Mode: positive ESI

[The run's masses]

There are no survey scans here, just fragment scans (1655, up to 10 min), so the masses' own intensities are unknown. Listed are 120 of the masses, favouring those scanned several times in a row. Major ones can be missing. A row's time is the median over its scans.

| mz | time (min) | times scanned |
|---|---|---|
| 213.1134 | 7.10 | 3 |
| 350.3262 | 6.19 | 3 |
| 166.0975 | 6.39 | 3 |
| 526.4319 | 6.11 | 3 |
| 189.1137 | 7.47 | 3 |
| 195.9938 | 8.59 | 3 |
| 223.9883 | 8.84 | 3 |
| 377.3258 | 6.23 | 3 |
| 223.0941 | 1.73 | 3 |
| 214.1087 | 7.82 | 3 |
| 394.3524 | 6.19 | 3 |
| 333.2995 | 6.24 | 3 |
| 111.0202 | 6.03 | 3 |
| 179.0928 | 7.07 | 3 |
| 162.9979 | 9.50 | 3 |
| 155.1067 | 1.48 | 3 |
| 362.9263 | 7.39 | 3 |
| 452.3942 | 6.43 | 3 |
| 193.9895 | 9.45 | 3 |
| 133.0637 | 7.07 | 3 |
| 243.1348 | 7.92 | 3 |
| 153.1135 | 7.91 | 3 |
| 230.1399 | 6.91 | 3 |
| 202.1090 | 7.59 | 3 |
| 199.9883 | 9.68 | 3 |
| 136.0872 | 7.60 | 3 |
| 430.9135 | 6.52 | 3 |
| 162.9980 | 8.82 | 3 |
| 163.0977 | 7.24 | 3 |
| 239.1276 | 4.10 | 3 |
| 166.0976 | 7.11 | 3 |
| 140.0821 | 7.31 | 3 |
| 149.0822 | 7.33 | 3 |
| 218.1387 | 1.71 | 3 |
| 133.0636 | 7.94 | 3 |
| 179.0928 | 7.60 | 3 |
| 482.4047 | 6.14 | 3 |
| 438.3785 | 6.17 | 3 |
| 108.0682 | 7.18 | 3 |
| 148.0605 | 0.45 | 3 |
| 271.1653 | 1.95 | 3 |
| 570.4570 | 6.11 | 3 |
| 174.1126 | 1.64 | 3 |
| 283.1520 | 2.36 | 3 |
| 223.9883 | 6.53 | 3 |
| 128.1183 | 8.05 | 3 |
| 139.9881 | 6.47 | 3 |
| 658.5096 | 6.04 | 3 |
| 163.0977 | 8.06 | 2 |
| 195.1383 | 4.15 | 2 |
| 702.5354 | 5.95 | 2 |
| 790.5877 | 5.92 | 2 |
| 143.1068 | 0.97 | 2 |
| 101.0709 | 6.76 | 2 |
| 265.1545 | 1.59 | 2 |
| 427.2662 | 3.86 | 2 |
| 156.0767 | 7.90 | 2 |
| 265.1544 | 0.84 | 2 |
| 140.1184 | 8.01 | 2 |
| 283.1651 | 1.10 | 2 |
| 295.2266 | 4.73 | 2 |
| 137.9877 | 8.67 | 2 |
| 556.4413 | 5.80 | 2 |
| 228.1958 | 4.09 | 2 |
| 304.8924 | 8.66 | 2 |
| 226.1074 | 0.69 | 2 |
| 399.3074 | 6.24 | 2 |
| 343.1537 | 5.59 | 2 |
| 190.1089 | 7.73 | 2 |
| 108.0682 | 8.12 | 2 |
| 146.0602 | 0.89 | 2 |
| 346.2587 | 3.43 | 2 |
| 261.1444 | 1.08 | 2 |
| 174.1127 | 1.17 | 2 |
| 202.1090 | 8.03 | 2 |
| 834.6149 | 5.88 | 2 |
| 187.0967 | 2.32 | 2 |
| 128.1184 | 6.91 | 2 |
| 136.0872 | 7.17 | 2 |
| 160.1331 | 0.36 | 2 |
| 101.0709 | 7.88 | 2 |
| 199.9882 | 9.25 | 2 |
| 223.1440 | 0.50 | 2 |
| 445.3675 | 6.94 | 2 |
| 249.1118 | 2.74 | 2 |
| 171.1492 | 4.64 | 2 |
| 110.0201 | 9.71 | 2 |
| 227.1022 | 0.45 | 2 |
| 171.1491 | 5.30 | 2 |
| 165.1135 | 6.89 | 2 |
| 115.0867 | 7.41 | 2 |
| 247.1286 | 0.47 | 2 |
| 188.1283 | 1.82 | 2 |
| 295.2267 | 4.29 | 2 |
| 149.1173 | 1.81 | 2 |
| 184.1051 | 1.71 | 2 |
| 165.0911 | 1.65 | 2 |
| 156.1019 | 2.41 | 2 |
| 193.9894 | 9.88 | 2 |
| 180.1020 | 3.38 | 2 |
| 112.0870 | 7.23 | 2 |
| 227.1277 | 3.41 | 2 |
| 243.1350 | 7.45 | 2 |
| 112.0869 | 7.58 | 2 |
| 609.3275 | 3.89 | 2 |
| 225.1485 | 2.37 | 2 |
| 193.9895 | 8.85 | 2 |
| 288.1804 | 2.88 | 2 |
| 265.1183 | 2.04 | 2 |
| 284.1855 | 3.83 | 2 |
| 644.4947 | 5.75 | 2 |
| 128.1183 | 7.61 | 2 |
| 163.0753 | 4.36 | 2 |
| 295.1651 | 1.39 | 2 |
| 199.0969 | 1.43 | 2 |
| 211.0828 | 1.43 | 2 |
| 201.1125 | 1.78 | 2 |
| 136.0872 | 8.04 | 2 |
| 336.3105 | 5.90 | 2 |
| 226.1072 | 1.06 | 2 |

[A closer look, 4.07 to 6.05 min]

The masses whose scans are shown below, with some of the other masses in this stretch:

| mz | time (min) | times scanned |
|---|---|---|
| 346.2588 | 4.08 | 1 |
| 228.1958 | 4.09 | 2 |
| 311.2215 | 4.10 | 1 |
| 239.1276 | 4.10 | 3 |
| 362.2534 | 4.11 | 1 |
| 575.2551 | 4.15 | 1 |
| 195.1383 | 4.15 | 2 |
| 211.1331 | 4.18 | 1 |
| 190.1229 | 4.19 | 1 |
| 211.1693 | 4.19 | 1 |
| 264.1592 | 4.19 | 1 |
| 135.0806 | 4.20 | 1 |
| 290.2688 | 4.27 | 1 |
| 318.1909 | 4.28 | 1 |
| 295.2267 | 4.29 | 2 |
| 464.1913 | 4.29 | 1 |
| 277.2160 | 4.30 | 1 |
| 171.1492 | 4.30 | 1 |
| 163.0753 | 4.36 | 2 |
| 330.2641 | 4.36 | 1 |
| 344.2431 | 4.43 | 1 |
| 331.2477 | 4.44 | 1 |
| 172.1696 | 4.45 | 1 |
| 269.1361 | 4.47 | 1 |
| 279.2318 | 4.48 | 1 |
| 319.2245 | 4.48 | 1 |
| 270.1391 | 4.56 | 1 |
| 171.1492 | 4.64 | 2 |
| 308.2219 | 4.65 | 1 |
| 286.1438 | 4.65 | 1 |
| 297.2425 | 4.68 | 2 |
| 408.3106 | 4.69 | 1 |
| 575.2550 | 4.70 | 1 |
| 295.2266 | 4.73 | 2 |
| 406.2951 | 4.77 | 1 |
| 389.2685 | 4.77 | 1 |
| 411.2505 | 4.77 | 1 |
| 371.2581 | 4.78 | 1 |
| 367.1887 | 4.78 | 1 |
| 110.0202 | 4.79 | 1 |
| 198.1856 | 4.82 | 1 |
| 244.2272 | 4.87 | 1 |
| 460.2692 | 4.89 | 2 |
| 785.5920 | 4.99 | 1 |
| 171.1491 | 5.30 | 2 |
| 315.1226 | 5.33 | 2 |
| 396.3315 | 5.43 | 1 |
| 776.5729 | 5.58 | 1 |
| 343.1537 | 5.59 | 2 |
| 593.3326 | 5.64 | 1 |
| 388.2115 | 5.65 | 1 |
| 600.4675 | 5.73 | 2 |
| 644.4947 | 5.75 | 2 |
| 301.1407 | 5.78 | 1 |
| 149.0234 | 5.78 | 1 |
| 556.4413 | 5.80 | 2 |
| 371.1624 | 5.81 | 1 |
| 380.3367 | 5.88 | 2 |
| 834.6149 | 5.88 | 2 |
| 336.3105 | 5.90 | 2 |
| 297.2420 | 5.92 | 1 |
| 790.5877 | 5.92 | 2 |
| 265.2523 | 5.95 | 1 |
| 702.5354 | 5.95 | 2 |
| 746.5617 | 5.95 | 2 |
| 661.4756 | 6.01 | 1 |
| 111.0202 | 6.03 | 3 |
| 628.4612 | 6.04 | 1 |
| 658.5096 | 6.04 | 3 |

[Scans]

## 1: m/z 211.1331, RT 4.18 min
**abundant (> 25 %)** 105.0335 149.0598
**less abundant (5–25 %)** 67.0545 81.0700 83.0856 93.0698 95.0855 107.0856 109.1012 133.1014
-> Ion formula C12H19O3+; adduct and structure open.
Annotated peaks: 67.0545 C5H7+ (C7H12O3 lost); 81.0700 C6H9+ (C6H10O3 lost); 83.0856 C6H11+ (C6H8O3 lost); 93.0698 C7H9+ (C5H10O3 lost); 95.0855 C7H11+ (C5H8O3 lost); 105.0335 C7H5O+; 107.0856 C8H11+ (C4H8O3 lost); 109.1012 C8H13+ (C4H6O3 lost); 133.1014 C10H13+ (C2H6O3 lost); 149.0598 C9H9O2+

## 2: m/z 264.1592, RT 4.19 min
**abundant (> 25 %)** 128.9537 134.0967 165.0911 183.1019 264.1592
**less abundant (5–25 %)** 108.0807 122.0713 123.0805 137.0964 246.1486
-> Ion formula C15H22NO3+; adduct and structure open.
Annotated peaks: 108.0807 C7H10N+ (C8H12O3 lost); 123.0805 C8H11O+ (C7H11NO2 lost); 134.0967 C9H12N+ (C6H10O3 lost); 137.0964 C9H13O+ (C6H9NO2 lost); 165.0911 C10H13O2+ (C5H9NO lost); 183.1019 C10H15O3+ (C5H7N lost); 246.1486 C15H20NO2+ (H2O lost); 264.1592 C15H22NO3+ (precursor)

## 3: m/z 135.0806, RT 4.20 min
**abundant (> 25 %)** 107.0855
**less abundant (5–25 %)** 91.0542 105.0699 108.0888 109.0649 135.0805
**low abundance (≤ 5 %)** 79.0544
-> Likely formula C9H10O ([M+H]+, ion C9H11O+). Likely class: Benzene and substituted derivatives.
Annotated peaks: 79.0544 C6H7+ (C3H4O lost); 91.0542 C7H7+ (C2H4O lost); 105.0699 C8H9+ (CH2O lost); 107.0855 C8H11+ (CO lost); 109.0649 C7H9O+ (C2H2 lost); 135.0805 C9H11O+ (precursor)
Ranked candidates for C9H10O [M+H]+: 15% 3,4-Dimethylbenzaldehyde, Cc1ccc(C=O)cc1C; 7% 2,4-Dimethylbenzaldehyde, Cc1ccc(C=O)c(C)c1; 4% 3,5-Dimethylbenzaldehyde, Cc1cc(C)cc(C=O)c1; 74% none of these

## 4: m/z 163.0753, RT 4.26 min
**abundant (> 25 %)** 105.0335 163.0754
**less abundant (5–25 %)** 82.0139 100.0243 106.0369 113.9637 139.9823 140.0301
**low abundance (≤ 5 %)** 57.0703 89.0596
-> Ion formula C10H11O2+; adduct and structure open.
Annotated peaks: 105.0335 C7H5O+ (C3H6O lost); 163.0754 C10H11O2+ (precursor)

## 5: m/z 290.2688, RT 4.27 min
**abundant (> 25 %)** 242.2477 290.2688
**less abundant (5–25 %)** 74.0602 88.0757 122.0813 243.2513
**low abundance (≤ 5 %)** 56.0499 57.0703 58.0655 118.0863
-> Ion formula C16H36NO3+; adduct and structure open. Likely class: Organonitrogen compounds.
Annotated peaks: 56.0499 C3H6N+; 57.0703 C4H9+; 58.0655 C3H8N+; 74.0602 C3H8NO+; 88.0757 C4H10NO+; 118.0863 C5H12NO2+ (C11H24O lost); 122.0813 C4H12NO3+ (C12H24 lost); 242.2477 C15H32NO+ (CH4O2 lost); 290.2688 C16H36NO3+ (precursor)

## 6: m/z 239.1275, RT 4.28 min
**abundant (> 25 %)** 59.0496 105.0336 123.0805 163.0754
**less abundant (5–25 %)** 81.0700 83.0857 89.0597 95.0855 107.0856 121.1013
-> Likely formula C13H18O4 ([M+H]+, ion C13H19O4+). Likely class: Benzene and substituted derivatives.
Annotated peaks: 59.0496 C3H7O+ (C10H12O3 lost); 81.0700 C6H9+ (C7H10O4 lost); 83.0857 C6H11+ (C7H8O4 lost); 89.0597 C4H9O2+ (C9H10O2 lost); 95.0855 C7H11+ (C6H8O4 lost); 105.0336 C7H5O+ (C6H14O3 lost); 107.0856 C8H11+ (C5H8O4 lost); 121.1013 C9H13+ (C4H6O4 lost); 123.0805 C8H11O+ (C5H8O3 lost); 163.0754 C10H11O2+ (C3H8O2 lost)

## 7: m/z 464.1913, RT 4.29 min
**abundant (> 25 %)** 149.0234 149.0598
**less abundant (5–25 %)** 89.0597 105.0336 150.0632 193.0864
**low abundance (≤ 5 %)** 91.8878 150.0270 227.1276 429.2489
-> Likely formula C23H26O9 ([M+NH4]+, ion C23H30NO9+).
Annotated peaks: 89.0597 C4H9O2+; 105.0336 C7H5O+; 149.0234 C8H5O3+; 149.0598 C9H9O2+; 193.0864 C11H13O3+
Ranked candidates for C23H26O9 [M+NH4]+: 23% O=C(OCCOCCOC(=O)c1ccccc1C(=O)OCCOCCO)c1ccccc1 (in silico); 77% none of these

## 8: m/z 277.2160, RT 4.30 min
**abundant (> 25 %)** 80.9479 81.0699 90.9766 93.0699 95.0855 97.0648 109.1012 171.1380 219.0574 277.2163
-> Ion formula C18H29O2+; adduct and structure open.
Annotated peaks: 81.0699 C6H9+ (C12H20O2 lost); 93.0699 C7H9+ (C11H20O2 lost); 95.0855 C7H11+ (C11H18O2 lost); 97.0648 C6H9O+ (C12H20O lost); 109.1012 C8H13+ (C10H16O2 lost); 171.1380 C10H19O2+ (C8H10 lost); 277.2163 C18H29O2+ (precursor)

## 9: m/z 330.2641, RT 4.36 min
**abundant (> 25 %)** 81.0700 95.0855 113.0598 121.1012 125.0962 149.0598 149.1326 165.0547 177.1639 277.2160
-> Ion formula C18H36NO4+; adduct and structure open.
Annotated peaks: 81.0700 C6H9+; 95.0855 C7H11+; 113.0598 C6H9O2+; 121.1012 C9H13+; 125.0962 C8H13O+; 149.0598 C9H9O2+; 149.1326 C11H17+; 177.1639 C13H21+; 277.2160 C18H29O2+ (2 H2O + NH3 lost)

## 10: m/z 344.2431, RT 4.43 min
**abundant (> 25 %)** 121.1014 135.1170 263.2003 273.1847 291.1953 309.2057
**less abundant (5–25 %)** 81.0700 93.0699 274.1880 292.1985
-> Likely formula C18H30O5 ([M+NH4]+, ion C18H34NO5+).
Annotated peaks: 81.0700 C6H9+; 93.0699 C7H9+; 121.1014 C9H13+; 135.1170 C10H15+; 263.2003 C17H27O2+; 273.1847 C18H25O2+; 291.1953 C18H27O3+ (2 H2O + NH3 lost); 309.2057 C18H29O4+ (H2O + NH3 lost)

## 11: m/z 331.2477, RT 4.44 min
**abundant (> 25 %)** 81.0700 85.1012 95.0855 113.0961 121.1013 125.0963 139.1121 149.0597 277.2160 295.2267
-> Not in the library, but it fragments like FA 18:1;O2 offset by +15.9949 = +O. Ion C18H35O5+, neutral C18H34O5. Treat the relationship as a lead only.
Annotated peaks: 81.0700 C6H9+; 85.1012 C6H13+; 95.0855 C7H11+; 113.0961 C7H13O+; 121.1013 C9H13+; 125.0963 C8H13O+; 139.1121 C9H15O+ (C9H20O4 lost); 149.0597 C9H9O2+; 277.2160 C18H29O2+ (3 H2O lost); 295.2267 C18H31O3+ (2 H2O lost)

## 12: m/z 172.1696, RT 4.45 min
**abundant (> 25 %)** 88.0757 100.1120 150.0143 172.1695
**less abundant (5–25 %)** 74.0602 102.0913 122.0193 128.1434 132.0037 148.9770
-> Likely formula C10H21NO ([M+H]+, ion C10H22NO+).
Annotated peaks: 74.0602 C3H8NO+ (C7H14 lost); 88.0757 C4H10NO+ (C6H12 lost); 100.1120 C6H14N+ (C4H8O lost); 102.0913 C5H12NO+ (C5H10 lost); 128.1434 C8H18N+ (C2H4O lost); 172.1695 C10H22NO+ (precursor)
Ranked candidates for C10H21NO [M+H]+: 8% N,N-Dimethyloctanamide, CCCCCCCC(=O)N(C)C; 5% N-pentylpentanamide, CCCCCNC(=O)CCCC; 5% Decanamide, CCCCCCCCCC(N)=O; 82% none of these

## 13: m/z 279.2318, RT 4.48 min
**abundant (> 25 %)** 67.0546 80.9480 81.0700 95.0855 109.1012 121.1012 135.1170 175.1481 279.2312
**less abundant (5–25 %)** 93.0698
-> Ion formula C18H31O2+; adduct and structure open. Likely class: Fatty Acyls.
Annotated peaks: 67.0546 C5H7+; 81.0700 C6H9+ (C12H22O2 lost); 93.0698 C7H9+ (C11H22O2 lost); 95.0855 C7H11+ (C11H20O2 lost); 109.1012 C8H13+ (C10H18O2 lost); 121.1012 C9H13+ (C9H18O2 lost); 135.1170 C10H15+ (C8H16O2 lost); 175.1481 C13H19+ (C5H12O2 lost); 279.2312 C18H31O2+ (precursor)

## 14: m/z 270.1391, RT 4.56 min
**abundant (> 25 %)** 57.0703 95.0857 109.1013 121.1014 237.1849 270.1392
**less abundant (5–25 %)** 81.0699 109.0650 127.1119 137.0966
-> Fragments with one fitting formula: 137.0966 C9H13O+, 57.0703 C4H9+.

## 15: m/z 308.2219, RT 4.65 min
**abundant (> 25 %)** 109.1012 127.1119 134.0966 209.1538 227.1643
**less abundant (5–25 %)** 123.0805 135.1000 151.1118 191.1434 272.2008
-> Ion formula C18H30NO3+; adduct and structure open.
Annotated peaks: 109.1012 C8H13+ (C10H17NO3 lost); 123.0805 C8H11O+ (C10H19NO2 lost); 127.1119 C8H15O+ (C10H15NO2 lost); 134.0966 C9H12N+ (C9H18O3 lost); 151.1118 C10H15O+ (C8H15NO2 lost); 191.1434 C13H19O+ (C5H11NO2 lost); 209.1538 C13H21O2+ (C5H9NO lost); 227.1643 C13H23O3+ (C5H7N lost); 272.2008 C18H26NO+ (2 H2O lost)

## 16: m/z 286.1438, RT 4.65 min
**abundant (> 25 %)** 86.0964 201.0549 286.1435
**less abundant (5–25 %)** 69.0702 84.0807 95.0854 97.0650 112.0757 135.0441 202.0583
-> Level 3: C17H19NO3 | [M+H]+ | Piperine or isomer | O=C(C=CC=Cc1ccc2c(c1)OCO2)N1CCCCC1.
Annotated peaks: 69.0702 C5H9+; 84.0807 C5H10N+; 86.0964 C5H12N+; 112.0757 C6H10NO+ (C11H10O2 lost); 135.0441 C8H7O2+ (C9H13NO lost); 201.0549 C12H9O3+ (C5H11N lost); 286.1435 C17H20NO3+ (precursor)

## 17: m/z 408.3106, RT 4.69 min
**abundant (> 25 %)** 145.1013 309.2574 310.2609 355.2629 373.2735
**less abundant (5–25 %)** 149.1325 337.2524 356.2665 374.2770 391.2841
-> [M+NH4]+ of C24H38O4. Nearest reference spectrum 12-Ketolithocholic acid, CC(CCC(=O)O)C1CCC2C3CCC4CC(O)CCC4(C)C3CC(=O)C12C; the fit is partial, so an isomer is as likely.
Annotated peaks: 145.1013 C11H13+; 149.1325 C11H17+; 309.2574 C23H33+; 337.2524 C24H33O+; 355.2629 C24H35O2+ (2 H2O + NH3 lost); 373.2735 C24H37O3+ (H2O + NH3 lost); 391.2841 C24H39O4+ (NH3 lost)

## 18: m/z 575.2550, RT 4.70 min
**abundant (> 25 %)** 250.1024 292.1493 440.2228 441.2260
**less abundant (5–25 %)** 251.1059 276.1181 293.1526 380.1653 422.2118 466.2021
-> Level 3: C33H35FN2O6 | [M+H]+ | para-Hydroxyatorvastatin or isomer | CC(C)c1c(C(=O)Nc2ccc(O)cc2)c(-c2ccccc2)c(-c2ccc(F)cc2)n1CCC(O)CC(O)CC(=O)O The isomer ortho-Hydroxyatorvastatin (CC(C)c1c(C(=O)Nc2ccccc2O)c(-c2ccccc2)c(-c2ccc(F)cc2)n1CCC(O)CC(O)CC(=O)O) fits about as well.
Annotated peaks: 250.1024 C17H13FN+; 276.1181 C19H15FN+; 292.1493 C20H19FN+

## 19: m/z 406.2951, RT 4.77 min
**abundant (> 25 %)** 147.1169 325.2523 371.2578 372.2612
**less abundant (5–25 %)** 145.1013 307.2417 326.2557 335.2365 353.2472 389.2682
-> Ion formula C24H40NO4+; adduct and structure open.
Annotated peaks: 145.1013 C11H13+; 147.1169 C11H15+; 307.2417 C23H31+; 325.2523 C23H33O+; 335.2365 C24H31O+; 353.2472 C24H33O2+ (2 H2O + NH3 lost); 371.2578 C24H35O3+ (H2O + NH3 lost); 389.2682 C24H37O4+ (NH3 lost)

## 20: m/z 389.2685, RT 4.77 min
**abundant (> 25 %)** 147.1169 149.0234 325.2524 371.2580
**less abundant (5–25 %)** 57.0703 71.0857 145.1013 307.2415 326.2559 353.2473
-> Ion formula C24H37O4+; adduct and structure open. Likely class: Steroids and steroid derivatives.
Annotated peaks: 57.0703 C4H9+; 71.0857 C5H11+; 145.1013 C11H13+; 147.1169 C11H15+; 149.0234 C8H5O3+; 307.2415 C23H31+; 325.2524 C23H33O+ (CH2O2 + H2O lost); 353.2473 C24H33O2+ (2 H2O lost); 371.2580 C24H35O3+ (H2O lost)

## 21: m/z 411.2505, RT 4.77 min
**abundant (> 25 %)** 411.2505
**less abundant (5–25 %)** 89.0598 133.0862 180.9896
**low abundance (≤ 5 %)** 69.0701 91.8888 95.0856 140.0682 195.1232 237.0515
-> [M+Na]+ of C24H36O4; best candidate, uncertain: 3,12-Diketocholanic acid, CC(CCC(=O)O)C1CCC2C3CCC4CC(=O)CCC4(C)C3CC(=O)C12C. Likely class: Steroids and steroid derivatives. This ion alone may not settle the call.
Annotated peaks: 69.0701 C5H9+; 95.0856 C7H11+; 411.2505 C24H36NaO4+ (precursor)

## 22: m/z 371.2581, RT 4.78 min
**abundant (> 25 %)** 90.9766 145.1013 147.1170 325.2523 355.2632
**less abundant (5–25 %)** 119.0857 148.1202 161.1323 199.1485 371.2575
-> Ion formula C24H35O3+; adduct and structure open. Likely class: Steroids and steroid derivatives.
Annotated peaks: 119.0857 C9H11+; 145.1013 C11H13+; 147.1170 C11H15+; 161.1323 C12H17+; 199.1485 C15H19+ (C9H16O3 lost); 325.2523 C23H33O+ (CH2O2 lost); 371.2575 C24H35O3+ (precursor)
Ranked candidates for C24H36O4 [M+H-H2O]+: 42% 3,12-Diketocholanic acid, CC(CCC(=O)O)C1CCC2C3CCC4CC(=O)CCC4(C)C3CC(=O)C12C; 58% none of these

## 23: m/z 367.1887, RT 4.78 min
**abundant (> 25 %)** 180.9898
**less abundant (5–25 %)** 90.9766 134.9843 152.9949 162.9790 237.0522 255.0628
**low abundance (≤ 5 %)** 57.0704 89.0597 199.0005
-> Likely formula C16H31O7P ([M+H]+, ion C16H32O7P+). Likely class: Organic phosphonic acids and derivatives.
Annotated peaks: 57.0704 C4H9+; 134.9843 C3H4O4P+; 152.9949 C3H6O5P+; 162.9790 C4H4O5P+; 180.9898 C4H6O6P+ (C12H26O lost); 199.0005 C4H8O7P+ (C12H24 lost); 237.0522 C8H14O6P+ (C8H18O lost); 255.0628 C8H16O7P+ (C8H16 lost)
Ranked candidates for C16H31O7P [M+H]+: 7% CCCCOC(=O)CC(C(=O)O)P(=O)(OCCCC)OCCCC (in silico); 5% CCCCOC(=O)CC(C(=O)OCCCC)P(=O)(OCC)OCC (in silico); 88% none of these

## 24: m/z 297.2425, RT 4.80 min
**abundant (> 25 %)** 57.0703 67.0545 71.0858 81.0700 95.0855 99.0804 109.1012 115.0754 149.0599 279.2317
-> Ion formula C18H33O3+; adduct and structure open.
Annotated peaks: 57.0703 C4H9+; 67.0545 C5H7+; 71.0858 C5H11+; 81.0700 C6H9+; 95.0855 C7H11+; 99.0804 C6H11O+ (C12H22O2 lost); 109.1012 C8H13+ (C10H20O3 lost); 115.0754 C6H11O2+ (C12H22O lost); 279.2317 C18H31O2+ (H2O lost)

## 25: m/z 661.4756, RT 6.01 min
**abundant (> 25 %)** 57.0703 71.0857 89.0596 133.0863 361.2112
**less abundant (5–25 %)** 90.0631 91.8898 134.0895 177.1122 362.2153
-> Fragments with one fitting formula: 133.0863 C6H13O3+, 89.0596 C4H9O2+, 71.0857 C5H11+, 57.0703 C4H9+.

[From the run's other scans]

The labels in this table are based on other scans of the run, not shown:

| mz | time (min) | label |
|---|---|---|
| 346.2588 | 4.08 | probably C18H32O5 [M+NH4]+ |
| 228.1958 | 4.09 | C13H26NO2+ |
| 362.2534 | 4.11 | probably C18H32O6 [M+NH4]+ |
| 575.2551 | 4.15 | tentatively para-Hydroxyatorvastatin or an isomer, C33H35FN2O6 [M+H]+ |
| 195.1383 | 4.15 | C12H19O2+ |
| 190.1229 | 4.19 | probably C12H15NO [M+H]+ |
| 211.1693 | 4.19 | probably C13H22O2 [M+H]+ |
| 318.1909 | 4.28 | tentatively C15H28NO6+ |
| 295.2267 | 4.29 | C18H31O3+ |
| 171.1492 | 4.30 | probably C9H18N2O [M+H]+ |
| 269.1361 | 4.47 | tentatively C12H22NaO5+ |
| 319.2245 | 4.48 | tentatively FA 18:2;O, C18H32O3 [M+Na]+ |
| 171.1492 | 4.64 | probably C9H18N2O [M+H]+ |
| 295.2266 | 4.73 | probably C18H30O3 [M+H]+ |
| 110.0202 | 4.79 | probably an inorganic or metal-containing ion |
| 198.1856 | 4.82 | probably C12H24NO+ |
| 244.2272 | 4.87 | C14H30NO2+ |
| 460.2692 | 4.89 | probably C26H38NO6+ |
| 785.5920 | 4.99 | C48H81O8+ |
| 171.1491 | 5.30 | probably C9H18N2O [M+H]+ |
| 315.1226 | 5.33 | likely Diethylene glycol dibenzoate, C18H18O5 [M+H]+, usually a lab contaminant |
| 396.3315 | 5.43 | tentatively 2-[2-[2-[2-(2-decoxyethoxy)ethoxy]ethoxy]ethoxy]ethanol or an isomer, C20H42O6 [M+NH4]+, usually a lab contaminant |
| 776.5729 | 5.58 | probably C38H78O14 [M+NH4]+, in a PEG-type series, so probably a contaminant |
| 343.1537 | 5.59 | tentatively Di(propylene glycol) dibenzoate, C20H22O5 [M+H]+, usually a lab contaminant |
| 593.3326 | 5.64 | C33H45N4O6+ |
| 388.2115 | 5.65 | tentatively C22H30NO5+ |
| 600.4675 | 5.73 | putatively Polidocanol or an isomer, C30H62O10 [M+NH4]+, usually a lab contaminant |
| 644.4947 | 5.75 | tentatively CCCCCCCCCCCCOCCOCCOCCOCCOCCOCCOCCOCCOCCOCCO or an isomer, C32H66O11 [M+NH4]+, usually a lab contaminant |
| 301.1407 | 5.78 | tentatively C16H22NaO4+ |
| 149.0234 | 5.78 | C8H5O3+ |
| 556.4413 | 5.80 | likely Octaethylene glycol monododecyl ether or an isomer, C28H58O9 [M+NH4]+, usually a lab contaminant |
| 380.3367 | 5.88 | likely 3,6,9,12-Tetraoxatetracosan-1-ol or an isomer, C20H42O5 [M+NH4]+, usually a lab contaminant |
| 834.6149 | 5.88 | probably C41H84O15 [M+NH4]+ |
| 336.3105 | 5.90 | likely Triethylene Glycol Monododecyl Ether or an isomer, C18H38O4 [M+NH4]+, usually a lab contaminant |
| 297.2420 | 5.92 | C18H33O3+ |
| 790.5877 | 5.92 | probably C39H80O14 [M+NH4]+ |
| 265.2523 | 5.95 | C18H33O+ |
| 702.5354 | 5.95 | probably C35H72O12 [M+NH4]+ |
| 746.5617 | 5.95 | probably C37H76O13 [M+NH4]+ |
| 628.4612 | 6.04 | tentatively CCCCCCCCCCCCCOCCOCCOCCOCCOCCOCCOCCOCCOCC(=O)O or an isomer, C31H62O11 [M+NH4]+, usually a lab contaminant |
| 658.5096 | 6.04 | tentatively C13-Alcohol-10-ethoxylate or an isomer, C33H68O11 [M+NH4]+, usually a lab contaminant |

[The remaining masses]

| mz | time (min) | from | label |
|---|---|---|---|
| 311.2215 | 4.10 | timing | probably [M+H-H2O]+ of the molecule that gives 346.2588 (C18H32O5) |
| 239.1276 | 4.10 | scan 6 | probably C13H18O4 [M+H]+ |
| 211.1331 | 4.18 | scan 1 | C12H19O3+ |
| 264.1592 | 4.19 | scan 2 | C15H22NO3+ |
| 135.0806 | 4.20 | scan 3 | probably C9H10O [M+H]+ |
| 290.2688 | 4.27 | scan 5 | C16H36NO3+ |
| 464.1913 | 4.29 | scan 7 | probably C23H26O9 [M+NH4]+ |
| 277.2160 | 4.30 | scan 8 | C18H29O2+ |
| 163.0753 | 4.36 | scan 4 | C10H11O2+ |
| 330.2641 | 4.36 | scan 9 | C18H36NO4+ |
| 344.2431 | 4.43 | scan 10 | probably C18H30O5 [M+NH4]+ |
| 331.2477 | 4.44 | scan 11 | C18H35O5+ |
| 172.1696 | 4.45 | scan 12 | probably C10H21NO [M+H]+ |
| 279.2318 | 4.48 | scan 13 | C18H31O2+ |
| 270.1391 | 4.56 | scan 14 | not assigned |
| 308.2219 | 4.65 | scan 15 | C18H30NO3+ |
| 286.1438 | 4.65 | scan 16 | tentatively Piperine or an isomer, C17H19NO3 [M+H]+ |
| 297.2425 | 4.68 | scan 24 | C18H33O3+ |
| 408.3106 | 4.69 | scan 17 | tentatively 12-Ketolithocholic acid or an isomer, C24H38O4 [M+NH4]+ |
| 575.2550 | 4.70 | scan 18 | tentatively para-Hydroxyatorvastatin or an isomer, C33H35FN2O6 [M+H]+ |
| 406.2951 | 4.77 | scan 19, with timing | probably [M+NH4]+ of the molecule that gives 411.2505 (tentatively 3,12-Diketocholanic acid) |
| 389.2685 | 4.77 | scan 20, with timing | probably [M+H]+ of the molecule that gives 411.2505 (tentatively 3,12-Diketocholanic acid) |
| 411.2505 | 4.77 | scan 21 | tentatively 3,12-Diketocholanic acid, C24H36O4 [M+Na]+ |
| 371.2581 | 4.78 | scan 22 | C24H35O3+ |
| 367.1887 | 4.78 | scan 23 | probably C16H31O7P [M+H]+ |
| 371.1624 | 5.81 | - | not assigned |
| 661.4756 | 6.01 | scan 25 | not assigned |
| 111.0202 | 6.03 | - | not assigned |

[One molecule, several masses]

- At 4.08 min, 2 masses probably come from one molecule, C18H32O5: 346.2588 [M+NH4]+ and 311.2215 [M+H-H2O]+.
- At 4.77 min, 3 masses probably come from one molecule, tentatively 3,12-Diketocholanic acid (C24H36O4): 411.2505 [M+Na]+, 389.2685 [M+H]+ and 406.2951 [M+NH4]+.